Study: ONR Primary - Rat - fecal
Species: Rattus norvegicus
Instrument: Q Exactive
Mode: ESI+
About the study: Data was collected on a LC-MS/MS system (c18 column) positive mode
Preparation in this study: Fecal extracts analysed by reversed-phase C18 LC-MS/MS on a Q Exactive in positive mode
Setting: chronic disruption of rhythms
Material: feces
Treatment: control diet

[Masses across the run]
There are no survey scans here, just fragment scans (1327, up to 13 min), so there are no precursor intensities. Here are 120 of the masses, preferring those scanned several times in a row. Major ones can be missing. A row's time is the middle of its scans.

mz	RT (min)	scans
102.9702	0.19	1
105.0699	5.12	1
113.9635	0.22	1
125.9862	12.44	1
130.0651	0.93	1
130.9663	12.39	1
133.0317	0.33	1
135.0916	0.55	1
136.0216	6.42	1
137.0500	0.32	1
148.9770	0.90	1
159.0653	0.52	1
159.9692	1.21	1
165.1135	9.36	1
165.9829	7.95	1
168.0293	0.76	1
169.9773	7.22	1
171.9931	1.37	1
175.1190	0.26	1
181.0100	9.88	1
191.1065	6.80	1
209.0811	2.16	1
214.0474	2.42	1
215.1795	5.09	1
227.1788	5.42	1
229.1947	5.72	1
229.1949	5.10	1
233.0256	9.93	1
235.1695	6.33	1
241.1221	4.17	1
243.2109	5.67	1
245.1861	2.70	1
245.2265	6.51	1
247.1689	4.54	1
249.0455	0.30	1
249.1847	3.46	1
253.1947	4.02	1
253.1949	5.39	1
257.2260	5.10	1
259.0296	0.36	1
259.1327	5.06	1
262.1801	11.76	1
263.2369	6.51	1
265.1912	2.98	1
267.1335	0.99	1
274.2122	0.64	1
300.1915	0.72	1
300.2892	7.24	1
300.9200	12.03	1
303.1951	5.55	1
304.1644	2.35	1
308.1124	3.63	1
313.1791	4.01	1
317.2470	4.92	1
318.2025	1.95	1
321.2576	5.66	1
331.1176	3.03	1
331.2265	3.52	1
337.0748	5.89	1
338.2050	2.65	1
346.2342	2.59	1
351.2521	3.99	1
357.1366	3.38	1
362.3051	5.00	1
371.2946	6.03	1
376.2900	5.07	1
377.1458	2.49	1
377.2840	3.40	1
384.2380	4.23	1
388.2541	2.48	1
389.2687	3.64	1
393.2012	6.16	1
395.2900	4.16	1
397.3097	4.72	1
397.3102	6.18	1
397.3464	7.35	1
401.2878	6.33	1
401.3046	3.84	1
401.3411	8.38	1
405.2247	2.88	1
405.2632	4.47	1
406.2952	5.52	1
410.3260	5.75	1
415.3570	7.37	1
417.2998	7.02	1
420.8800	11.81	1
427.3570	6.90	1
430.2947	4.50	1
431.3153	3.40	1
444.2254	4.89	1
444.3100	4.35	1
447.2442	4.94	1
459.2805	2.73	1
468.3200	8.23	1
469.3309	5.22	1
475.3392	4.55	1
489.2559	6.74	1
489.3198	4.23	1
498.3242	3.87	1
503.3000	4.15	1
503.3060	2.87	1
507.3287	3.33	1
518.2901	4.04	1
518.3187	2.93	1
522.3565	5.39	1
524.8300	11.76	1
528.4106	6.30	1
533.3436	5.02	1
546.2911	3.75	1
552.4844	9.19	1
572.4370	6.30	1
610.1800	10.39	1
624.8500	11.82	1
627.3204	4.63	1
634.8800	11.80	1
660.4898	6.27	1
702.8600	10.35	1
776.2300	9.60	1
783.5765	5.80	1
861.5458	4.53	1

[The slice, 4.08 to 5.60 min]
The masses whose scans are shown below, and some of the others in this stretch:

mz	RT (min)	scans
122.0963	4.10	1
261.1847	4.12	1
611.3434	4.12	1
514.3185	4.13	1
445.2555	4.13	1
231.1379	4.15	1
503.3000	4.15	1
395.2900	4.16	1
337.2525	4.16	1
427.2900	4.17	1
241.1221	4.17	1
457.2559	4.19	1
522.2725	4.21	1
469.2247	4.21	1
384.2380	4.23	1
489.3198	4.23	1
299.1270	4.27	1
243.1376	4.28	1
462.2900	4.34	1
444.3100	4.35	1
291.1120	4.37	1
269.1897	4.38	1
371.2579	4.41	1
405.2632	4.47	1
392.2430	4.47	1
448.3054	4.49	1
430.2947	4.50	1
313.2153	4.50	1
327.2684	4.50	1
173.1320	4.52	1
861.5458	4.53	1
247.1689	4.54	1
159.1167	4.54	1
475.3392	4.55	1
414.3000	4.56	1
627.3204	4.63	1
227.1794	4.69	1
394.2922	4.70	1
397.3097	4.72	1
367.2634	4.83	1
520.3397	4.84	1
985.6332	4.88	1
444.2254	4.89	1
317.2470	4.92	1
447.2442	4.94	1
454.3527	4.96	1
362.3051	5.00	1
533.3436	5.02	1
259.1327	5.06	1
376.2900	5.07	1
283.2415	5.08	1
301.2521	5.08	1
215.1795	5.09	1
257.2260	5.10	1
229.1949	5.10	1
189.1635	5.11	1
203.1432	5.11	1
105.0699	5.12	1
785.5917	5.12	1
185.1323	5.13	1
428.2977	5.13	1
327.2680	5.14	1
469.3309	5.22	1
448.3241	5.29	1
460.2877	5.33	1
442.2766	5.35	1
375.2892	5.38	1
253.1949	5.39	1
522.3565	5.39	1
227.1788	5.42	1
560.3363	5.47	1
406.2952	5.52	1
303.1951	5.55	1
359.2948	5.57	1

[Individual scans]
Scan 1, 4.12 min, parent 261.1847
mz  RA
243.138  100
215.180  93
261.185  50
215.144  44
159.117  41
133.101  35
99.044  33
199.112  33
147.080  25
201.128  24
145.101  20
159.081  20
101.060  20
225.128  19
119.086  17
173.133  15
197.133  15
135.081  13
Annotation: Likely formula C17H24O2 ([M+H]+, ion C17H25O2+). Confidence 0.90.
Fragment ions: 99.044 = C5H7O2+; 101.060 = C5H9O2+; 119.086 = C9H11+; 133.101 = C10H13+; 135.081 = C9H11O+; 145.101 = C11H13+; 147.080 = C10H11O+; 159.081 = C11H11O+; 159.117 = C12H15+; 173.133 = C13H17+ (loss of C4H8O2); 197.133 = C15H17+; 199.112 = C14H15O+; 201.128 = C14H17O+ (loss of C3H8O); 215.144 = C15H19O+ (loss of C2H6O); 215.180 = C16H23+ (loss of CH2O2); 261.185 = precursor

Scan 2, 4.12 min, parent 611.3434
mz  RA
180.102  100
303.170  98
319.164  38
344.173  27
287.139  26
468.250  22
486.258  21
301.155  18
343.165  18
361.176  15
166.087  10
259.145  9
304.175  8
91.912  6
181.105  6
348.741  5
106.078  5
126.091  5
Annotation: Likely formula C33H46N4O7 ([M+H]+, ion C33H47N4O7+). Confidence 0.87. Class: Tetrapyrroles and derivatives.
Fragment ions: 126.091 = C7H12NO+; 166.087 = C9H12NO2+; 180.102 = C10H14NO2+; 259.145 = C15H19N2O2+; 287.139 = C16H19N2O3+; 301.155 = C17H21N2O3+; 303.170 = C17H23N2O3+; 319.164 = C17H23N2O4+; 343.165 = C19H23N2O4+; 344.173 = C19H24N2O4+•; 361.176 = C19H25N2O5+; 468.250 = C26H34N3O5+

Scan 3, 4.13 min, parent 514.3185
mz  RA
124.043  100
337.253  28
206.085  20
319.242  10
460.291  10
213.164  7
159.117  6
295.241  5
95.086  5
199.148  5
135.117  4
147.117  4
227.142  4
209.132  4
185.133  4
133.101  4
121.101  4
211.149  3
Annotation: Tentatively CC(CCC(=O)NCCS(C)(=O)=O)C1CCC2C3C(O)CC4CC(O)CCC4(C)C3CC(O)C12C or a related isomer (C27H47NO6S, [M+H]+). Confidence 0.52. Class: Steroids and steroid derivatives.
Chance of each structure for C27H47NO6S [M+H]+: CC(CCC(=O)NCCS(C)(=O)=O)C1CCC2C3C(O)CC4CC(O)CCC4(C)C3CC(O)C12C 0.25; CC(CCC(=O)NCCS(C)(=O)=O)C1CCC2C3C(O)C(O)C4CC(O)CCC4(C)C3CCC12C (in silico) 0.06; other 0.69
Fragment ions: 95.086 = C7H11+; 124.043 = C3H10NO2S+; 133.101 = C10H13+; 135.117 = C10H15+; 147.117 = C11H15+; 159.117 = C12H15+; 185.133 = C14H17+; 199.148 = C15H19+; 206.085 = C8H16NO3S+; 209.132 = C16H17+; 213.164 = C16H21+; 319.242 = C24H31+; 337.253 = C24H33O+

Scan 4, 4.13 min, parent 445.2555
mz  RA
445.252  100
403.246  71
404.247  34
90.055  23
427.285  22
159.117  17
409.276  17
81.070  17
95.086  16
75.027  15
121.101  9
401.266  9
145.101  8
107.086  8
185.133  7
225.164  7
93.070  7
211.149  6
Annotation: Mass differences fit C2H2O to 403.246, CO2 to 401.266. Fragments with one fitting formula: 159.117 C12H15+, 145.101 C11H13+, 121.101 C9H13+, 107.086 C8H11+, 95.086 C7H11+, 93.070 C7H9+, 90.055 C3H8NO2+, 81.070 C6H9+.

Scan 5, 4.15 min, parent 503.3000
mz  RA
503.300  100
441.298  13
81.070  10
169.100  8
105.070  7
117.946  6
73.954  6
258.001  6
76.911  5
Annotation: Tentative composition C27H44NaO7+. A better scan would help confirm this. Confidence 0.70.
Fragment ions: 81.070 = C6H9+; 105.070 = C8H9+; 169.100 = C13H13+; 441.298 = C26H42NaO4+ (loss of CH2O3); 503.300 = precursor

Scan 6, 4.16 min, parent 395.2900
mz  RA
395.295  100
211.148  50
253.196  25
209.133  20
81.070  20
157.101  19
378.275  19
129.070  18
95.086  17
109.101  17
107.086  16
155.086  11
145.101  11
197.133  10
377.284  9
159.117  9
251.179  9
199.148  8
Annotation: Fragments with one fitting formula: 159.117 C12H15+, 157.101 C12H13+, 155.086 C12H11+, 145.101 C11H13+, 129.070 C10H9+, 109.101 C8H13+, 107.086 C8H11+, 95.086 C7H11+, 81.070 C6H9+.

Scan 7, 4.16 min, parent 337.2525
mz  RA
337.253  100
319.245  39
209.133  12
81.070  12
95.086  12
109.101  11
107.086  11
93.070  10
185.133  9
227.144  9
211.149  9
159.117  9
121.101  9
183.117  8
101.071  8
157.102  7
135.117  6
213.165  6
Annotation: Tentative composition C24H33O+. A better scan would help confirm this. Confidence 0.80.
Chance of each structure for C24H36O3 [M+H-2H2O]+: CC(CCC(=O)O)C1CCC2C3C(=O)CC4CC=CCC4(C)C3CCC12C (in silico) 0.12; CC(CCC=O)C1CCC2C3C(=O)CC4CC(=O)CCC4(C)C3CCC12C 0.03; other 0.85
Fragment ions: 81.070 = C6H9+; 93.070 = C7H9+; 95.086 = C7H11+; 107.086 = C8H11+; 109.101 = C8H13+; 121.101 = C9H13+; 135.117 = C10H15+; 157.102 = C12H13+; 159.117 = C12H15+; 183.117 = C14H15+; 185.133 = C14H17+; 209.133 = C16H17+; 211.149 = C16H19+; 213.165 = C16H21+; 227.144 = C16H19O+; 337.253 = precursor

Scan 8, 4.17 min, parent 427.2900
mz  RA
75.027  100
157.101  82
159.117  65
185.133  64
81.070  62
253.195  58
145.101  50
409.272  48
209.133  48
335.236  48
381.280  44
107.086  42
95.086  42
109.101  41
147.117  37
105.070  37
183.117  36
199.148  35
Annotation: Fragments with one fitting formula: 159.117 C12H15+, 157.101 C12H13+, 147.117 C11H15+, 145.101 C11H13+, 109.101 C8H13+, 107.086 C8H11+, 105.070 C8H9+, 95.086 C7H11+, 81.070 C6H9+.

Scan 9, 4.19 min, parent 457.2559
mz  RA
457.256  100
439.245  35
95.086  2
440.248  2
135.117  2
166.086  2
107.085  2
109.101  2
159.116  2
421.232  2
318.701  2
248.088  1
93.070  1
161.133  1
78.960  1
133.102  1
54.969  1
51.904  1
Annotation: Likely formula C25H38O6 ([M+Na]+, ion C25H38NaO6+). Confidence 0.88. Class: Prenol lipids.
Fragment ions: 93.070 = C7H9+; 95.086 = C7H11+; 107.085 = C8H11+; 109.101 = C8H13+; 135.117 = C10H15+; 159.116 = C12H15+; 161.133 = C12H17+; 439.245 = C25H36NaO5+ (loss of H2O); 457.256 = precursor

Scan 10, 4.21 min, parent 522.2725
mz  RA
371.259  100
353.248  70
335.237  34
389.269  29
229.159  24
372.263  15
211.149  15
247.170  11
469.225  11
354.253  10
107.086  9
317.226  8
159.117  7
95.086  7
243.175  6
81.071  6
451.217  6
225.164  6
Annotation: Likely formula C24H40O9S ([M+NH4]+, ion C24H44NO9S+).

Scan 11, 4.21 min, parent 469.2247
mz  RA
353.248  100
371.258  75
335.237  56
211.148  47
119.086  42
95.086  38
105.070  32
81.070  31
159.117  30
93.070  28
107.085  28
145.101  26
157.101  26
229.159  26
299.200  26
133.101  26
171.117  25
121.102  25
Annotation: Appears at about the same time as scan 10, and together they fit one molecule, C24H40O9S, as [M+NH4]+ there and [M+H-2H2O]+ here. That would make the ion C24H37O7S+.
Chance of each structure for C24H38O8S [M+H-H2O]+: CC(CCC(=O)O)C1CCC2C3C(OS(=O)(=O)O)CC4CC(=O)CCC4(C)C3CC(O)C12C 0.48; other 0.52
Fragment ions: 81.070 = C6H9+; 93.070 = C7H9+; 95.086 = C7H11+; 105.070 = C8H9+; 107.085 = C8H11+; 119.086 = C9H11+; 121.102 = C9H13+; 133.101 = C10H13+; 145.101 = C11H13+; 157.101 = C12H13+; 159.117 = C12H15+; 171.117 = C13H15+; 211.148 = C16H19+; 229.159 = C16H21O+; 299.200 = C20H27O2+; 371.258 = C24H35O3+ (loss of H2O4S)

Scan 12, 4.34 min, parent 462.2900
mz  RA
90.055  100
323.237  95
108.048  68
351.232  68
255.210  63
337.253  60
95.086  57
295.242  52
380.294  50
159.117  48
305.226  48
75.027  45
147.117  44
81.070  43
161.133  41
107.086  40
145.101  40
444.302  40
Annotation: Fragments with one fitting formula: 161.133 C12H17+, 159.117 C12H15+, 147.117 C11H15+, 145.101 C11H13+, 107.086 C8H11+, 95.086 C7H11+, 90.055 C3H8NO2+, 81.070 C6H9+.

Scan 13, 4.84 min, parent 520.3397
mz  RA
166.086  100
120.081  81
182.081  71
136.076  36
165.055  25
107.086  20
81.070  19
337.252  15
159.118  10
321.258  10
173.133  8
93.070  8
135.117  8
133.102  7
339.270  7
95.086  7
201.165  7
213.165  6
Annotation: Likely formula C33H49NO6 ([M+H-2H2O]+, ion C33H46NO4+). Confidence 0.75. Class: Steroids and steroid derivatives.
Chance of each structure for C33H49NO6 [M+H-2H2O]+: Tyr-HDCA, CC(CCC(=O)NC(Cc1ccc(O)cc1)C(=O)O)C1CCC2C3CC(O)C4CC(O)CCC4(C)C3CCC12C (in silico) 0.16; other 0.84
Fragment ions: 81.070 = C6H9+; 93.070 = C7H9+; 95.086 = C7H11+; 107.086 = C8H11+; 120.081 = C8H10N+; 133.102 = C10H13+; 135.117 = C10H15+; 136.076 = C8H10NO+; 159.118 = C12H15+; 165.055 = C9H9O3+; 166.086 = C9H12NO2+; 173.133 = C13H17+; 182.081 = C9H12NO3+; 201.165 = C15H21+; 321.258 = C24H33+; 337.252 = C24H33O+; 339.270 = C24H35O+

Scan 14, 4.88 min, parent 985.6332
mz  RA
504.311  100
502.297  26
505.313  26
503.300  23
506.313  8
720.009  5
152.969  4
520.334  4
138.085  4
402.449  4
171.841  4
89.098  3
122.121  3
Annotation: Tentative composition C54H94N2NaO8S2+. Another ion of the same compound would help confirm this. Confidence 0.69.

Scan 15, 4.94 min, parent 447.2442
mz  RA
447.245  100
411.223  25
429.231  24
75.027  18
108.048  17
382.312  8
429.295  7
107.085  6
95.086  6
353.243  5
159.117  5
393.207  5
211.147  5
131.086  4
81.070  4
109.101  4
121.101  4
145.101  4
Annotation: Mass differences fit 2 H2O to 411.223. Fragments with one fitting formula: 159.117 C12H15+, 145.101 C11H13+, 131.086 C10H11+, 121.101 C9H13+, 109.101 C8H13+, 107.085 C8H11+, 95.086 C7H11+, 81.070 C6H9+.

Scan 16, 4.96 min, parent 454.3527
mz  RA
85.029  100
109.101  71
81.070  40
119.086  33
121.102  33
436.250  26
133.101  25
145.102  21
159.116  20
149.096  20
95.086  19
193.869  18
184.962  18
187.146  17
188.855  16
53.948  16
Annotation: Tentative composition C26H48NO5+. Confidence 0.74.
Chance of each structure for C26H44O5 [M+NH4]+: CCC1C(O)C2C3CCC(C(C)CCC(=O)O)C3(C)CC(O)C2C2(C)CCC(O)CC12 0.09; Xestin A, CC=CC=CCCCCCCCCCCCCCC1(OC)C=CC(CC(=O)OC)OO1 0.06; other 0.85
Fragment ions: 81.070 = C6H9+; 85.029 = C4H5O2+; 95.086 = C7H11+; 109.101 = C8H13+; 119.086 = C9H11+; 121.102 = C9H13+; 133.101 = C10H13+; 145.102 = C11H13+; 149.096 = C10H13O+; 159.116 = C12H15+

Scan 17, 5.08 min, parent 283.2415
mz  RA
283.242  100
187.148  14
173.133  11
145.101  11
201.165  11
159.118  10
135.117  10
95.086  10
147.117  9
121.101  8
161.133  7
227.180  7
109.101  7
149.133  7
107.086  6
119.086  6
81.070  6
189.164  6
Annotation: The ion is C21H31+. Confidence 0.95.
Chance of each structure for C21H34O2 [M+H-2H2O]+: C=CC1CCC2C3C(O)CC4CC(O)CCC4(C)C3CCC12C 0.16; C=CC1CCC2C3CCC4CC(O)CCC4(C)C3CC(O)C12C 0.09; other 0.75
Fragment ions: 81.070 = C6H9+; 95.086 = C7H11+; 107.086 = C8H11+; 109.101 = C8H13+; 119.086 = C9H11+; 121.101 = C9H13+; 135.117 = C10H15+; 145.101 = C11H13+; 147.117 = C11H15+; 149.133 = C11H17+; 159.118 = C12H15+; 161.133 = C12H17+; 173.133 = C13H17+; 187.148 = C14H19+ (loss of C7H12); 189.164 = C14H21+ (loss of C7H10); 201.165 = C15H21+ (loss of C6H10); 227.180 = C17H23+ (loss of C4H8); 283.242 = precursor

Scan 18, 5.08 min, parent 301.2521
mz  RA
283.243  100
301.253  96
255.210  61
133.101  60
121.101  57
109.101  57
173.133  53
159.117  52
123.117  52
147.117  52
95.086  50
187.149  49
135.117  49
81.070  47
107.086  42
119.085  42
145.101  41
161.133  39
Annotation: Level 3: related to the [M+H-H2O]+ ion of 22R-hydroxycholesterol (LMST01010086), CC(C)CCC(O)C(C)C1CCC2C3CC=C4CC(O)CCC4(C)C3CCC12C, with -C6H12 (-84.0939 Da). That gives C21H33O+. The link is tentative.
Fragment ions: 81.070 = C6H9+; 95.086 = C7H11+; 107.086 = C8H11+; 109.101 = C8H13+; 119.085 = C9H11+; 121.101 = C9H13+; 123.117 = C9H15+; 133.101 = C10H13+; 135.117 = C10H15+; 145.101 = C11H13+; 147.117 = C11H15+; 159.117 = C12H15+; 161.133 = C12H17+; 173.133 = C13H17+; 187.149 = C14H19+; 255.210 = C19H27+ (loss of C2H6O); 283.243 = C21H31+ (loss of H2O); 301.253 = precursor

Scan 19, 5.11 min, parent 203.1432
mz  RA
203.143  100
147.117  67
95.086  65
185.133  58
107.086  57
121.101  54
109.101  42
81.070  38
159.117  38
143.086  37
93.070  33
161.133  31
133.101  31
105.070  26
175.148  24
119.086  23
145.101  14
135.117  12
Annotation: Level 3: related to the [M+H-2H2O]+ ion of 5-hydroxyculmorin, CC1(C)C(O)CCC2(C)C3C(O)CC2(C)C(O)C31, with -CH4 (-16.0313 Da). Ion formula C14H19O+. The scaffold is a hypothesis.
Fragment ions: 81.070 = C6H9+; 93.070 = C7H9+; 95.086 = C7H11+; 105.070 = C8H9+ (loss of C6H10O); 107.086 = C8H11+ (loss of C6H8O); 109.101 = C8H13+ (loss of C6H6O); 119.086 = C9H11+ (loss of C5H8O); 121.101 = C9H13+ (loss of C5H6O); 133.101 = C10H13+ (loss of C4H6O); 135.117 = C10H15+ (loss of C4H4O); 143.086 = C11H11+ (loss of C3H8O); 145.101 = C11H13+ (loss of C3H6O); 147.117 = C11H15+ (loss of C3H4O); 159.117 = C12H15+ (loss of C2H4O); 161.133 = C12H17+ (loss of C2H2O); 175.148 = C13H19+ (loss of CO); 185.133 = C14H17+ (loss of H2O); 203.143 = precursor

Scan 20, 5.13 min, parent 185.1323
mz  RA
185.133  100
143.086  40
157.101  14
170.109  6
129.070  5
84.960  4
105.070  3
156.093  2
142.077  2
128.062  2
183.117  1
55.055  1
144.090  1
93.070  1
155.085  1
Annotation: The ion is C14H17+. Confidence 1.00.
Fragment ions: 105.070 = C8H9+ (loss of C6H8); 129.070 = C10H9+ (loss of C4H8); 143.086 = C11H11+ (loss of C3H6); 157.101 = C12H13+ (loss of C2H4); 170.109 = C13H14+•; 185.133 = precursor

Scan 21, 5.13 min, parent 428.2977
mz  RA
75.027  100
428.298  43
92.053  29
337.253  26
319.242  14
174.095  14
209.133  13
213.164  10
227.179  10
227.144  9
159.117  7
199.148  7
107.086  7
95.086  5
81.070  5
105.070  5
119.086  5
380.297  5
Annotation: Tentative composition C27H42NOS+. Confidence 0.51.
Fragment ions: 75.027 = C3H7S+; 81.070 = C6H9+; 92.053 = C3H10NS+; 95.086 = C7H11+; 105.070 = C8H9+; 107.086 = C8H11+; 119.086 = C9H11+; 159.117 = C12H15+; 174.095 = C8H16NOS+; 199.148 = C15H19+; 209.133 = C16H17+; 213.164 = C16H21+; 227.144 = C16H19O+; 227.179 = C17H23+; 319.242 = C24H31+; 337.253 = C24H33O+ (loss of C3H9NS); 428.298 = precursor

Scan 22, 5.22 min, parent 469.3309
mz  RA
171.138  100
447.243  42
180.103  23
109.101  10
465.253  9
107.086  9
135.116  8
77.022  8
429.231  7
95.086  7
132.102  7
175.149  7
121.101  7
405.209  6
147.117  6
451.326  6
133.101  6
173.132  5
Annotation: The ion is C30H45O4+. Confidence 0.93.
Fragment ions: 77.022 = C2H5O3+; 95.086 = C7H11+; 107.086 = C8H11+; 109.101 = C8H13+; 121.101 = C9H13+; 133.101 = C10H13+; 135.116 = C10H15+; 147.117 = C11H15+; 171.138 = C10H19O2+; 175.149 = C13H19+

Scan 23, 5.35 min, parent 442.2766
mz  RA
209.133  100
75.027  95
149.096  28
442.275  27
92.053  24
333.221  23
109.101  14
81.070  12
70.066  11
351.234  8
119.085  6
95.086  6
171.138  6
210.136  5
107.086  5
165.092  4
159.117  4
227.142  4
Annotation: Formula candidates: C27H40NO2S+, score 0.90. If C27H40NO2S+: assigned product ions: 351.234 C21H35O2S+, 333.221 C24H29O+, 209.133 C16H17+, 171.138 C10H19O2+, 165.092 C10H13O2+, 159.117 C12H15+, 149.096 C10H13O+, 119.085 C9H11+, 109.101 C8H13+, 107.086 C8H11+, 95.086 C7H11+, 92.053 C3H10NS+, 81.070 C6H9+, 75.027 C3H7S+, 70.066 C4H8N+.

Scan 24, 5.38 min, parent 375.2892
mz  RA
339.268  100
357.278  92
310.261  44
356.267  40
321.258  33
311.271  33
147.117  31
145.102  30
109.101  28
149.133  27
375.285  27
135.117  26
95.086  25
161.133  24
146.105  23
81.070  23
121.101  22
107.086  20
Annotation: The ion is C24H39O3+. Confidence 1.00. Class: Steroids and steroid derivatives.
Chance of each structure for C24H38O3 [M+H]+: CC(CCC(=O)O)C1CCC2C3CCC4CCCCC4(C)C3CC(=O)C12C 0.07; CC(CCC(=O)O)C1CCC2C3C(=O)CC4CCCCC4(C)C3CCC12C 0.06; CC(CCC(=O)O)C1CCC2C3CCC4CCCC(=O)C4(C)C3CCC12C 0.04; other 0.83
Fragment ions: 81.070 = C6H9+; 95.086 = C7H11+; 107.086 = C8H11+; 109.101 = C8H13+; 121.101 = C9H13+; 135.117 = C10H15+; 145.102 = C11H13+; 147.117 = C11H15+; 149.133 = C11H17+; 161.133 = C12H17+; 321.258 = C24H33+ (loss of 3 H2O); 339.268 = C24H35O+ (loss of 2 H2O); 357.278 = C24H37O2+ (loss of H2O)

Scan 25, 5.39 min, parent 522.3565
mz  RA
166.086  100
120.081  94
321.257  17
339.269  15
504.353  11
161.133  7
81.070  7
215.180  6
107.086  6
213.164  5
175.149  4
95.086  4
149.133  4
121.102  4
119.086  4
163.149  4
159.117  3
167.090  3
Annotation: The ion is C33H48NO4+. Confidence 1.00. Class: Steroids and steroid derivatives.
Chance of each structure for C33H47NO4 [M+H]+: CC(CCC(=O)NC(Cc1ccccc1)C(=O)O)C1CCC2C3CC=C4CC(O)CCC4(C)C3CCC12C 0.48; other 0.52
Fragment ions: 81.070 = C6H9+; 95.086 = C7H11+; 107.086 = C8H11+; 120.081 = C8H10N+; 149.133 = C11H17+; 161.133 = C12H17+; 166.086 = C9H12NO2+; 175.149 = C13H19+; 213.164 = C16H21+; 215.180 = C16H23+; 321.257 = C24H33+; 339.269 = C24H35O+

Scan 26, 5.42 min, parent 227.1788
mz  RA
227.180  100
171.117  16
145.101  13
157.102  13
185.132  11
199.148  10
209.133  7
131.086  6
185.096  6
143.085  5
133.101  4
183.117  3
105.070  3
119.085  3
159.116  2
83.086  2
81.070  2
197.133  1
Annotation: The ion is C17H23+. Confidence 1.00.
Fragment ions: 81.070 = C6H9+; 83.086 = C6H11+; 105.070 = C8H9+; 119.085 = C9H11+; 131.086 = C10H11+ (loss of C7H12); 133.101 = C10H13+ (loss of C7H10); 143.085 = C11H11+ (loss of C6H12); 145.101 = C11H13+ (loss of C6H10); 157.102 = C12H13+ (loss of C5H10); 159.116 = C12H15+ (loss of C5H8); 171.117 = C13H15+ (loss of C4H8); 183.117 = C14H15+ (loss of C3H8); 185.132 = C14H17+ (loss of C3H6); 197.133 = C15H17+ (loss of C2H6); 199.148 = C15H19+ (loss of C2H4); 227.180 = precursor

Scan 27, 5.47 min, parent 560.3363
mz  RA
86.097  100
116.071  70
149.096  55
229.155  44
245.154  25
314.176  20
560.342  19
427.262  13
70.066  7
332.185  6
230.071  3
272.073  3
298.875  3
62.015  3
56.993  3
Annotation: Fragments with one fitting formula: 149.096 C10H13O+, 116.071 C5H10NO2+, 86.097 C5H12N+, 70.066 C4H8N+. Commonly read as 86.097 (leucine or isoleucine immonium), though other structures fit.

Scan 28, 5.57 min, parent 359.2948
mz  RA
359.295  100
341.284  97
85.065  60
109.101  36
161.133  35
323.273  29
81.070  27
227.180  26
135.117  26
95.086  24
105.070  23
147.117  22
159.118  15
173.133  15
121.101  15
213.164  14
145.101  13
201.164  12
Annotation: The ion is C24H39O2+. Confidence 1.00. Class: Steroids and steroid derivatives.
Fragment ions: 81.070 = C6H9+; 85.065 = C5H9O+; 95.086 = C7H11+; 105.070 = C8H9+; 109.101 = C8H13+; 121.101 = C9H13+; 135.117 = C10H15+; 145.101 = C11H13+; 147.117 = C11H15+; 159.118 = C12H15+; 161.133 = C12H17+; 173.133 = C13H17+; 201.164 = C15H21+; 213.164 = C16H21+; 227.180 = C17H23+; 323.273 = C24H35+ (loss of 2 H2O); 341.284 = C24H37O+ (loss of H2O); 359.295 = precursor

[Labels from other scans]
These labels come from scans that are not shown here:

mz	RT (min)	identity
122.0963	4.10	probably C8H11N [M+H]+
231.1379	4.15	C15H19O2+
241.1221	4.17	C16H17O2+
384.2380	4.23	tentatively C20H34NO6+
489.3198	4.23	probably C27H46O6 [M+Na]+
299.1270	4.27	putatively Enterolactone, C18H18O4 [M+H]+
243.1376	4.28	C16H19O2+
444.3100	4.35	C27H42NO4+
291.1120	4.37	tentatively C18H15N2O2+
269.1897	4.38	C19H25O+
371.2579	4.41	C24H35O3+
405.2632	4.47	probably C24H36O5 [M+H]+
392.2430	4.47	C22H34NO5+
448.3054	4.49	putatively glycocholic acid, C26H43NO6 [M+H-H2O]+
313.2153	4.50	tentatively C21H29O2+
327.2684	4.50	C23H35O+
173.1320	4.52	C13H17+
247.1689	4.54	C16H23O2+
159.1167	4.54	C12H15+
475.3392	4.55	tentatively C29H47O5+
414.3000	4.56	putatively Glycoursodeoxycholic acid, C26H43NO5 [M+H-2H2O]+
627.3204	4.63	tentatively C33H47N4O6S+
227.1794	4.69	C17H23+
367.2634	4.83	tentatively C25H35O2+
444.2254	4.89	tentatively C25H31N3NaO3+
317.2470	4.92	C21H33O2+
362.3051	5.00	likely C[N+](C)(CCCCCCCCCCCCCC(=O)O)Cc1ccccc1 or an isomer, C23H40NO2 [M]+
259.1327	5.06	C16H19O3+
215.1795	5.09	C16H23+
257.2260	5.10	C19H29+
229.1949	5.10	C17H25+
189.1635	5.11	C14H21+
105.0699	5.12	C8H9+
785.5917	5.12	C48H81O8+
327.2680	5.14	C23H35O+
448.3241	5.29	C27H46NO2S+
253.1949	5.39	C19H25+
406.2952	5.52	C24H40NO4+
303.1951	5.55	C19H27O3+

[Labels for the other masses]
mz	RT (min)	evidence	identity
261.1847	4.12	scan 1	probably C17H24O2 [M+H]+
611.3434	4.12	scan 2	probably C33H46N4O7 [M+H]+
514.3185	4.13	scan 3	tentatively CC(CCC(=O)NCCS(C)(=O)=O)C1CCC2C3C(O)CC4CC(O)CCC4(C)C3CC(O)C12C or an isomer, C27H47NO6S [M+H]+
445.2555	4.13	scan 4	unknown
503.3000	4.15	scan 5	tentatively C27H44NaO7+
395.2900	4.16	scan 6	unknown
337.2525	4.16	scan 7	tentatively C24H33O+
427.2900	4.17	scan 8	unknown
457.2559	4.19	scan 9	probably C25H38O6 [M+Na]+
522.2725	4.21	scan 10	probably C24H40O9S [M+NH4]+
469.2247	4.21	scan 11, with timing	probably [M+H-2H2O]+ of the molecule that gives 522.2725 (C24H40O9S)
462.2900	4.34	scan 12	unknown
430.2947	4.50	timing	probably [M+H-2H2O]+ of the molecule that gives 448.3054 (putatively glycocholic acid)
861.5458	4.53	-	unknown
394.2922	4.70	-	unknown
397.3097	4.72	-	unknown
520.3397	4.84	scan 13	probably C33H49NO6 [M+H-2H2O]+
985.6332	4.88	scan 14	tentatively C54H94N2NaO8S2+
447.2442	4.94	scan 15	unknown
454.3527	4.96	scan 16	tentatively C26H48NO5+
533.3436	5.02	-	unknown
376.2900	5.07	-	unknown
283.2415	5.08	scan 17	C21H31+
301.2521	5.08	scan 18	C21H33O+
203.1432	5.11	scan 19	C14H19O+
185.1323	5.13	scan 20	C14H17+
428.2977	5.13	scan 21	tentatively C27H42NOS+
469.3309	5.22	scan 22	C30H45O4+
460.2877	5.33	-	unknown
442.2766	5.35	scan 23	unknown
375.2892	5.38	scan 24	C24H39O3+
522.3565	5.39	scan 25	C33H48NO4+
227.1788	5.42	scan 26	C17H23+
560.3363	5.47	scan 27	unknown
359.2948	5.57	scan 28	C24H39O2+

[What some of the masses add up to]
- At 4.21 min, 2 masses probably come from one molecule, C24H40O9S: 522.2725 [M+NH4]+ and 469.2247 [M+H-2H2O]+.
- At 4.49 min, 2 masses probably come from one molecule, putatively glycocholic acid (C26H43NO6): 448.3054 [M+H-H2O]+ and 430.2947 [M+H-2H2O]+.